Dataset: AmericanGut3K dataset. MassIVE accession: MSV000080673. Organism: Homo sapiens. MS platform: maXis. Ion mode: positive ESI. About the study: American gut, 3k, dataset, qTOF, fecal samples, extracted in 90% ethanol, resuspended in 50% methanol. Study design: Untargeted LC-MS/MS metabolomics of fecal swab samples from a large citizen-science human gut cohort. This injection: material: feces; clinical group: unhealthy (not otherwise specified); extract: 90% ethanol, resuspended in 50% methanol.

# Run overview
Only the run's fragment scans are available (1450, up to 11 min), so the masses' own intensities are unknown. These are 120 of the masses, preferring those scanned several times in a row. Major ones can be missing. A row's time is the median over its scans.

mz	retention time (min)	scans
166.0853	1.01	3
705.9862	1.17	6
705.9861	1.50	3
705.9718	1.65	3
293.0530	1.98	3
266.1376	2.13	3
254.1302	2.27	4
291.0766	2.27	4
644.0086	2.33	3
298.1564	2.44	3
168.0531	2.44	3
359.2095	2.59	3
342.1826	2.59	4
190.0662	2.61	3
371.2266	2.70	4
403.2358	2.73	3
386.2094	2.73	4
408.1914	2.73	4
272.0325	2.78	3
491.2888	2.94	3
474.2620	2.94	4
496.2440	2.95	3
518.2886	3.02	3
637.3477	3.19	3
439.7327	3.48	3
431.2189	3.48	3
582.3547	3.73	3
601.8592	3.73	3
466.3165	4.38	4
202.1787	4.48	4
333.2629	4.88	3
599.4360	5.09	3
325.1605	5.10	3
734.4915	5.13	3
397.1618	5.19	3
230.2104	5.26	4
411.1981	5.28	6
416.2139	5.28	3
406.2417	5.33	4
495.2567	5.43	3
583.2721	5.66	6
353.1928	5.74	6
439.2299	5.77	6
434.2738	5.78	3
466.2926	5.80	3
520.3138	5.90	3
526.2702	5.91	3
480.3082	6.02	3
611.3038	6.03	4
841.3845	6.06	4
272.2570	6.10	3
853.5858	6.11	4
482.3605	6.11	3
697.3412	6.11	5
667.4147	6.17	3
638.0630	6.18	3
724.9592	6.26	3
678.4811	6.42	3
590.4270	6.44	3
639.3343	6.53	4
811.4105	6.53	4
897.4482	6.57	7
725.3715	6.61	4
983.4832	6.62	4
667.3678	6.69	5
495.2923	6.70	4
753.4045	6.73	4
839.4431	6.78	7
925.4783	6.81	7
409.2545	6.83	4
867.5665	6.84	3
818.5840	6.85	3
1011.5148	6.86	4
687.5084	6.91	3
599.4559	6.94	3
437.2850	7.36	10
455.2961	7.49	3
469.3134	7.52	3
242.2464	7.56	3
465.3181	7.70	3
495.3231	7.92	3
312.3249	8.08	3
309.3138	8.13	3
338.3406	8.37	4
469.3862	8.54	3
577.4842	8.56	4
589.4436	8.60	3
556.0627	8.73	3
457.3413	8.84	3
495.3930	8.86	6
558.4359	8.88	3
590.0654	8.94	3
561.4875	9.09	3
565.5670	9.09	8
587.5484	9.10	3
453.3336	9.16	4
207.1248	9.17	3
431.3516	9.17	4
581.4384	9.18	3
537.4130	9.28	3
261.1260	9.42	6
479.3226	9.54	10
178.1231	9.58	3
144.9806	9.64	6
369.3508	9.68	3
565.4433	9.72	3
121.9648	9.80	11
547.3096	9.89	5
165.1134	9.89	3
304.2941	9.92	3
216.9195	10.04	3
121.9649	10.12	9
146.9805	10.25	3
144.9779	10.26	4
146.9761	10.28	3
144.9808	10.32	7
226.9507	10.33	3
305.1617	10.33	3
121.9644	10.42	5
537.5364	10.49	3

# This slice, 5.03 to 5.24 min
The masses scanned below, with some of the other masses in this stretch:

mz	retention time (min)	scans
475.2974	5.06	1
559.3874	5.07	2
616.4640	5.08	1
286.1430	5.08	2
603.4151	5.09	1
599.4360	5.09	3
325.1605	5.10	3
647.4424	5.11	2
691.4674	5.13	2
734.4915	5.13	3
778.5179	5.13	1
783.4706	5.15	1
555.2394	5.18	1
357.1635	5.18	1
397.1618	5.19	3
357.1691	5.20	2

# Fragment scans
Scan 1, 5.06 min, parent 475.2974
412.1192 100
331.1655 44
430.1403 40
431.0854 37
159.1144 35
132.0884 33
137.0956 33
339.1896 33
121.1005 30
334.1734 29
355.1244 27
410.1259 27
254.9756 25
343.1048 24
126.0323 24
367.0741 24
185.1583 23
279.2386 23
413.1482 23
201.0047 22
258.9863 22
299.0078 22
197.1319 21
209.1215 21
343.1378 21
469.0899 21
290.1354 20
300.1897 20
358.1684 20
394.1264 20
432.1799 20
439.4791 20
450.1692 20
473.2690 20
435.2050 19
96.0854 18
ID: Low-mass fragments fit 121.1005 C9H13+.

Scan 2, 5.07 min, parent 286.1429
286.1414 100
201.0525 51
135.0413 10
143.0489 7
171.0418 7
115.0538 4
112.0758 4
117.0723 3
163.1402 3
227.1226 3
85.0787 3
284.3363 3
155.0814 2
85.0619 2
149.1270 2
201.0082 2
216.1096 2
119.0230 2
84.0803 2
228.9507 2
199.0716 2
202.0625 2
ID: Ion formula C17H20NO3+; adduct and structure open. A better scan would help confirm this.

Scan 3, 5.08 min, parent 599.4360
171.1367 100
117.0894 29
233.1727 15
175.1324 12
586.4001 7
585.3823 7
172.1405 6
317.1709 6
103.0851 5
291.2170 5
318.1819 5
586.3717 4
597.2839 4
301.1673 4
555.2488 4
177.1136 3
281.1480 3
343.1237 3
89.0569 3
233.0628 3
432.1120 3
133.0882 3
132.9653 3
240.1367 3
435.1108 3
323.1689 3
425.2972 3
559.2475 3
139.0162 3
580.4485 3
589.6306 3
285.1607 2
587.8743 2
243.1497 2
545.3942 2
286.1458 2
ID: Likely PPG (10), CC(O)COC(C)COC(C)COC(C)COC(C)COC(C)COC(C)COC(C)COC(C)COC(C)CO or a close isomer (C30H62O11, [M+H]+). A better scan would help confirm this. (p = 0.70).
Annotated peaks: 171.1367: C10H19O2+ | 175.1324: C9H19O3+ | 233.1727: C12H25O4+ | 291.2170: C15H31O5+
Ranked candidates for C30H62O11 [M+H]+: PPG (10), CC(O)COC(C)COC(C)COC(C)COC(C)COC(C)COC(C)COC(C)COC(C)COC(C)CO, p=47% | CC(O)COC(C)COC(C)COC(C)COC(C)COCC(C)OCC(C)OCC(C)OCC(C)OCC(C)O, p=18% | other, p=35%

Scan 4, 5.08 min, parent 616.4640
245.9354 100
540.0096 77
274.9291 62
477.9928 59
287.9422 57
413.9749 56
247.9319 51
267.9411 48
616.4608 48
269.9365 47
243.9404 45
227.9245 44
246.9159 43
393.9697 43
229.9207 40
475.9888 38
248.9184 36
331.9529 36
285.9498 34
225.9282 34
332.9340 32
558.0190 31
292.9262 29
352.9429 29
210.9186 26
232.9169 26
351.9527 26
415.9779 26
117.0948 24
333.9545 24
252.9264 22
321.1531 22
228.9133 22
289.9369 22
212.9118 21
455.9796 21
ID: Appears at about the same time as scan 3, and together they fit one molecule, C30H62O11, as [M+H]+ there and [M+NH4]+ here. So this ion is probably C30H66NO11+.

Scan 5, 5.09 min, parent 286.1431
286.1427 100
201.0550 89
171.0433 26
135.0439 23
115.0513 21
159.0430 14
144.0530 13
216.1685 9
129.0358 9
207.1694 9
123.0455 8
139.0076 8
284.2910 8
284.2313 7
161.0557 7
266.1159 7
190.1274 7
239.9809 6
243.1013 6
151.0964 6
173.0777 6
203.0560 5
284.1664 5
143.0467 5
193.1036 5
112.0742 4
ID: Ion formula C17H20NO3+; adduct and structure open. (p = 0.98). Class: Benzodioxoles. A better scan would help confirm this.
Annotated peaks: 135.0439: C8H7O2+ | 159.0430: C10H7O2+ | 171.0433: C11H7O2+ | 201.0550: C12H9O3+ loss of C5H11N | 243.1013: C15H15O3+ loss of C2H5N | 286.1427: C17H20NO3+ (precursor)

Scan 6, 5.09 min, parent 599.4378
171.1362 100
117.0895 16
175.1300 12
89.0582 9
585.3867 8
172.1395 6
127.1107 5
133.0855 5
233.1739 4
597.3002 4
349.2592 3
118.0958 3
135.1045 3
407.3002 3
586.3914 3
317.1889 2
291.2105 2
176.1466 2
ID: Ion formula C30H63O11+; adduct and structure open. A better scan would help confirm this. Some main peaks are unassigned, so the spectrum may be mixed.

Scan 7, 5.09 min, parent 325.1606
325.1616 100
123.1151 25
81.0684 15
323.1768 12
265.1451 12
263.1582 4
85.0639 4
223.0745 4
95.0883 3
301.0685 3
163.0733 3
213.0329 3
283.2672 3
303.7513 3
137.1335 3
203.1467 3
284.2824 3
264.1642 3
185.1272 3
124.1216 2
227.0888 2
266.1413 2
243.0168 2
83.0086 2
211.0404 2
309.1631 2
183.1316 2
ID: Tentative composition C15H26NaO6+. A better scan would help confirm this.

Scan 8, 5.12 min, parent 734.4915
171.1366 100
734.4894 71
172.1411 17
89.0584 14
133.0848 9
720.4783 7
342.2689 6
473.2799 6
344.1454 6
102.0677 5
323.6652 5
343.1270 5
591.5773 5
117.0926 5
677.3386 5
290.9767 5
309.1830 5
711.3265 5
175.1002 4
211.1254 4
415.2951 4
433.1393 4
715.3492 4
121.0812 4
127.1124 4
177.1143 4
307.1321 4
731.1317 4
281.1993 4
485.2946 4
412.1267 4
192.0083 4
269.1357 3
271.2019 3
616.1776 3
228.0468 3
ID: [M+NH4]+ of C34H68O15; best candidate, uncertain: CCCCCCCC(=O)OCCOCCOCCOCCOCCOCCOCCOCCOCCOCCOCCOCCOCCO. (p = 0.69). Class: Fatty Acyls. A better scan would help confirm this.
Annotated peaks: 127.1124: C8H15O+ | 133.0848: C6H13O3+ | 171.1366: C10H19O2+ | 307.1321: C20H19O3+ | 309.1830: C21H25O2+ | 734.4894: C34H72NO15+ (precursor)
Ranked candidates for C34H68O15 [M+NH4]+: CCCCCCCC(=O)OCCOCCOCCOCCOCCOCCOCCOCCOCCOCCOCCOCCOCCO, p=69% | CCCCC(CC)C(=O)OCCOCCOCCOCCOCCOCCOCCOCCOCCOCCOCCOCCOCCO, p=3% | other, p=28%

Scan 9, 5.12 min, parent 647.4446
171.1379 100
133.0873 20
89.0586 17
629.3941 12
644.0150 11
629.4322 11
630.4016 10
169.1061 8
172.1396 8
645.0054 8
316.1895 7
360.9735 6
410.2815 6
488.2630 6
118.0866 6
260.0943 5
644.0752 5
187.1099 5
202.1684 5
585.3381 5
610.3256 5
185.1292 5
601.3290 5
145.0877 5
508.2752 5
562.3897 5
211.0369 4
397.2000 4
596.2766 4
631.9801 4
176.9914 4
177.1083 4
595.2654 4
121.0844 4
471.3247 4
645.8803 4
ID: Precursor loses H2O to 629.4322. Low-mass fragments fit 171.1379 C10H19O2+, 118.0866 C5H12NO2+, 89.0586 C4H9O2+.

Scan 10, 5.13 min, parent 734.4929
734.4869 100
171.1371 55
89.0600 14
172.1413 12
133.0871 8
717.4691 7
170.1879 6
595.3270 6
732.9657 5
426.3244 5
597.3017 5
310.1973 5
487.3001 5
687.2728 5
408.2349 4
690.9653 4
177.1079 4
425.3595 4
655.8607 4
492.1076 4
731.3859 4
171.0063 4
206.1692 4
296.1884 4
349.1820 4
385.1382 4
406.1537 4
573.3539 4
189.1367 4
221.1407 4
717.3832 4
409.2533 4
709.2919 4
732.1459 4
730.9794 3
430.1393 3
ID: [M+NH4]+ of C34H68O15; best candidate, uncertain: CCCCCCCC(=O)OCCOCCOCCOCCOCCOCCOCCOCCOCCOCCOCCOCCOCCO. (p = 0.68). Class: Fatty Acyls. A better scan would help confirm this.
Annotated peaks: 89.0600: C4H9O2+ | 171.1371: C10H19O2+ | 406.1537: C13H28NO13+ | 734.4869: C34H72NO15+ (precursor)
Ranked candidates for C34H68O15 [M+NH4]+: CCCCCCCC(=O)OCCOCCOCCOCCOCCOCCOCCOCCOCCOCCOCCOCCOCCO, p=68% | CCCCC(CC)C(=O)OCCOCCOCCOCCOCCOCCOCCOCCOCCOCCOCCOCCOCCO, p=3% | other, p=29%

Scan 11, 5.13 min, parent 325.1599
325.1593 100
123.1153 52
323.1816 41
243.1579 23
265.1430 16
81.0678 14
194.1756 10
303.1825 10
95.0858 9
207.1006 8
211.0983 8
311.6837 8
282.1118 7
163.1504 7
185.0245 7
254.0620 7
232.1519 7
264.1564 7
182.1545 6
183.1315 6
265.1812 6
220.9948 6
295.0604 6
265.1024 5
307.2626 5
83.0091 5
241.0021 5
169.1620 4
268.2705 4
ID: Tentative composition C15H26NaO6+. A better scan would help confirm this.

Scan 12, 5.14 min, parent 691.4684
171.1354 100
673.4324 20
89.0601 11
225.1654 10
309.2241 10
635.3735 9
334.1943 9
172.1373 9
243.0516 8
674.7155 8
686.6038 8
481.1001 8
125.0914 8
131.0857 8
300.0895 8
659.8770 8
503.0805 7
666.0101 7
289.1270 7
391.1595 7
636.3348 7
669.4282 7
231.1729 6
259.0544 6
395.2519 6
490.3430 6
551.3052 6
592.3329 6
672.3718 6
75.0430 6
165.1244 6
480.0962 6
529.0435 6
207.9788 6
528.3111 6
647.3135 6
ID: Low-mass fragments fit 131.0857 C10H11+, 89.0601 C4H9O2+, 75.0430 C3H7O2+.

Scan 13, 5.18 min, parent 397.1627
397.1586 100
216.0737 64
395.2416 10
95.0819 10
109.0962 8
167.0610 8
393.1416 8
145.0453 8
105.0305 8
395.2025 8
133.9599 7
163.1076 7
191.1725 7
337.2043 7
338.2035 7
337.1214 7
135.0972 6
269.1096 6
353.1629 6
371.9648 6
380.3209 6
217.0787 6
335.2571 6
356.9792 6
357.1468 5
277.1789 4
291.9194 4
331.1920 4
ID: Tentative composition C21H26NaO6+.

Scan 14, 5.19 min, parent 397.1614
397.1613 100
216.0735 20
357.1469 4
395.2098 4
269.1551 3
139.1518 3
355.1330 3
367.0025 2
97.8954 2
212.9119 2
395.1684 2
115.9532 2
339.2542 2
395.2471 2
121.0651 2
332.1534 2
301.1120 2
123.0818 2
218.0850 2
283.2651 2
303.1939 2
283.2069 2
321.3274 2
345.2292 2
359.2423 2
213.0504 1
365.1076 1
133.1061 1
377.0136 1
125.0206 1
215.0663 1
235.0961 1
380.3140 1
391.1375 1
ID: Tentative composition C21H26NaO6+.

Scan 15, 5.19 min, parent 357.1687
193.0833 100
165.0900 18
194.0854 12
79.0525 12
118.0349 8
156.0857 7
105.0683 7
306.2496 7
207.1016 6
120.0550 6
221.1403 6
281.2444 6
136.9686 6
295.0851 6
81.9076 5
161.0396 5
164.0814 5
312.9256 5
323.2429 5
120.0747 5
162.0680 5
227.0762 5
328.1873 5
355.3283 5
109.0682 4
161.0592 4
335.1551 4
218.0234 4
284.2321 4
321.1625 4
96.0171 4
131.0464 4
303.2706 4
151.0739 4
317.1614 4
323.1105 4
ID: Ion formula C21H25O5+; adduct and structure open. Some main peaks are unassigned, so the spectrum may be mixed.

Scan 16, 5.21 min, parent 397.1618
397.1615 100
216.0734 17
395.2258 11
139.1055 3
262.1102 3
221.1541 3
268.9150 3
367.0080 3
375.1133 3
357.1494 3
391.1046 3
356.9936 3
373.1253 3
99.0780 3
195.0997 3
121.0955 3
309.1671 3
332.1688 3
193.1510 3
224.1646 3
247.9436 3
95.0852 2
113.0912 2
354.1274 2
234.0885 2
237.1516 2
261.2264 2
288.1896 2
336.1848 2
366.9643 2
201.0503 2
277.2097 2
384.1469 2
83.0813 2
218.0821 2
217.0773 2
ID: Tentative composition C21H26NaO6+.

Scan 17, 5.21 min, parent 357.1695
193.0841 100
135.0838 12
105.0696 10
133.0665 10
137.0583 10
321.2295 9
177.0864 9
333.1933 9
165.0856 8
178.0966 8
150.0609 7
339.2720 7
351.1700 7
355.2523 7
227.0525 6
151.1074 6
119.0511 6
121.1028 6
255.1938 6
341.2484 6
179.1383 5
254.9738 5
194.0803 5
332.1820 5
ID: Ion formula C21H25O5+; adduct and structure open. A better scan would help confirm this.

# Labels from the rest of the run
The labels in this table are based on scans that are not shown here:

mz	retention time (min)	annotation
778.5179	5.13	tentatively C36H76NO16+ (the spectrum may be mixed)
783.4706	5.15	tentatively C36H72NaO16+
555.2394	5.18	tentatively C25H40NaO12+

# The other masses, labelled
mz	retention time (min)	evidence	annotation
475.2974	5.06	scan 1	unassigned
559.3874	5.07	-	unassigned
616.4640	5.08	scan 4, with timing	probably [M+NH4]+ of the molecule that gives 599.4360 (likely PPG (10) or an isomer), usually a lab contaminant
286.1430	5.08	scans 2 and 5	probably C17H20NO3+
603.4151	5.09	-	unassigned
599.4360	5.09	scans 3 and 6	likely PPG (10) or an isomer, C30H62O11 [M+H]+, usually a lab contaminant
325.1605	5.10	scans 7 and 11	tentatively C15H26NaO6+
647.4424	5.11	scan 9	unassigned
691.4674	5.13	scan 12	unassigned
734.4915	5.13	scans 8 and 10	tentatively CCCCCCCC(=O)OCCOCCOCCOCCOCCOCCOCCOCCOCCOCCOCCOCCOCCO, C34H68O15 [M+NH4]+, usually a lab contaminant
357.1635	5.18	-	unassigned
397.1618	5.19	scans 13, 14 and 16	tentatively C21H26NaO6+
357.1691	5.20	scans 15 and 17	probably C21H25O5+ (the spectrum may be mixed)

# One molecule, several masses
- At 5.09 min, 2 masses probably come from one molecule, likely PPG (10) or an isomer (C30H62O11), usually a lab contaminant: 599.4360 [M+H]+ and 616.4640 [M+NH4]+.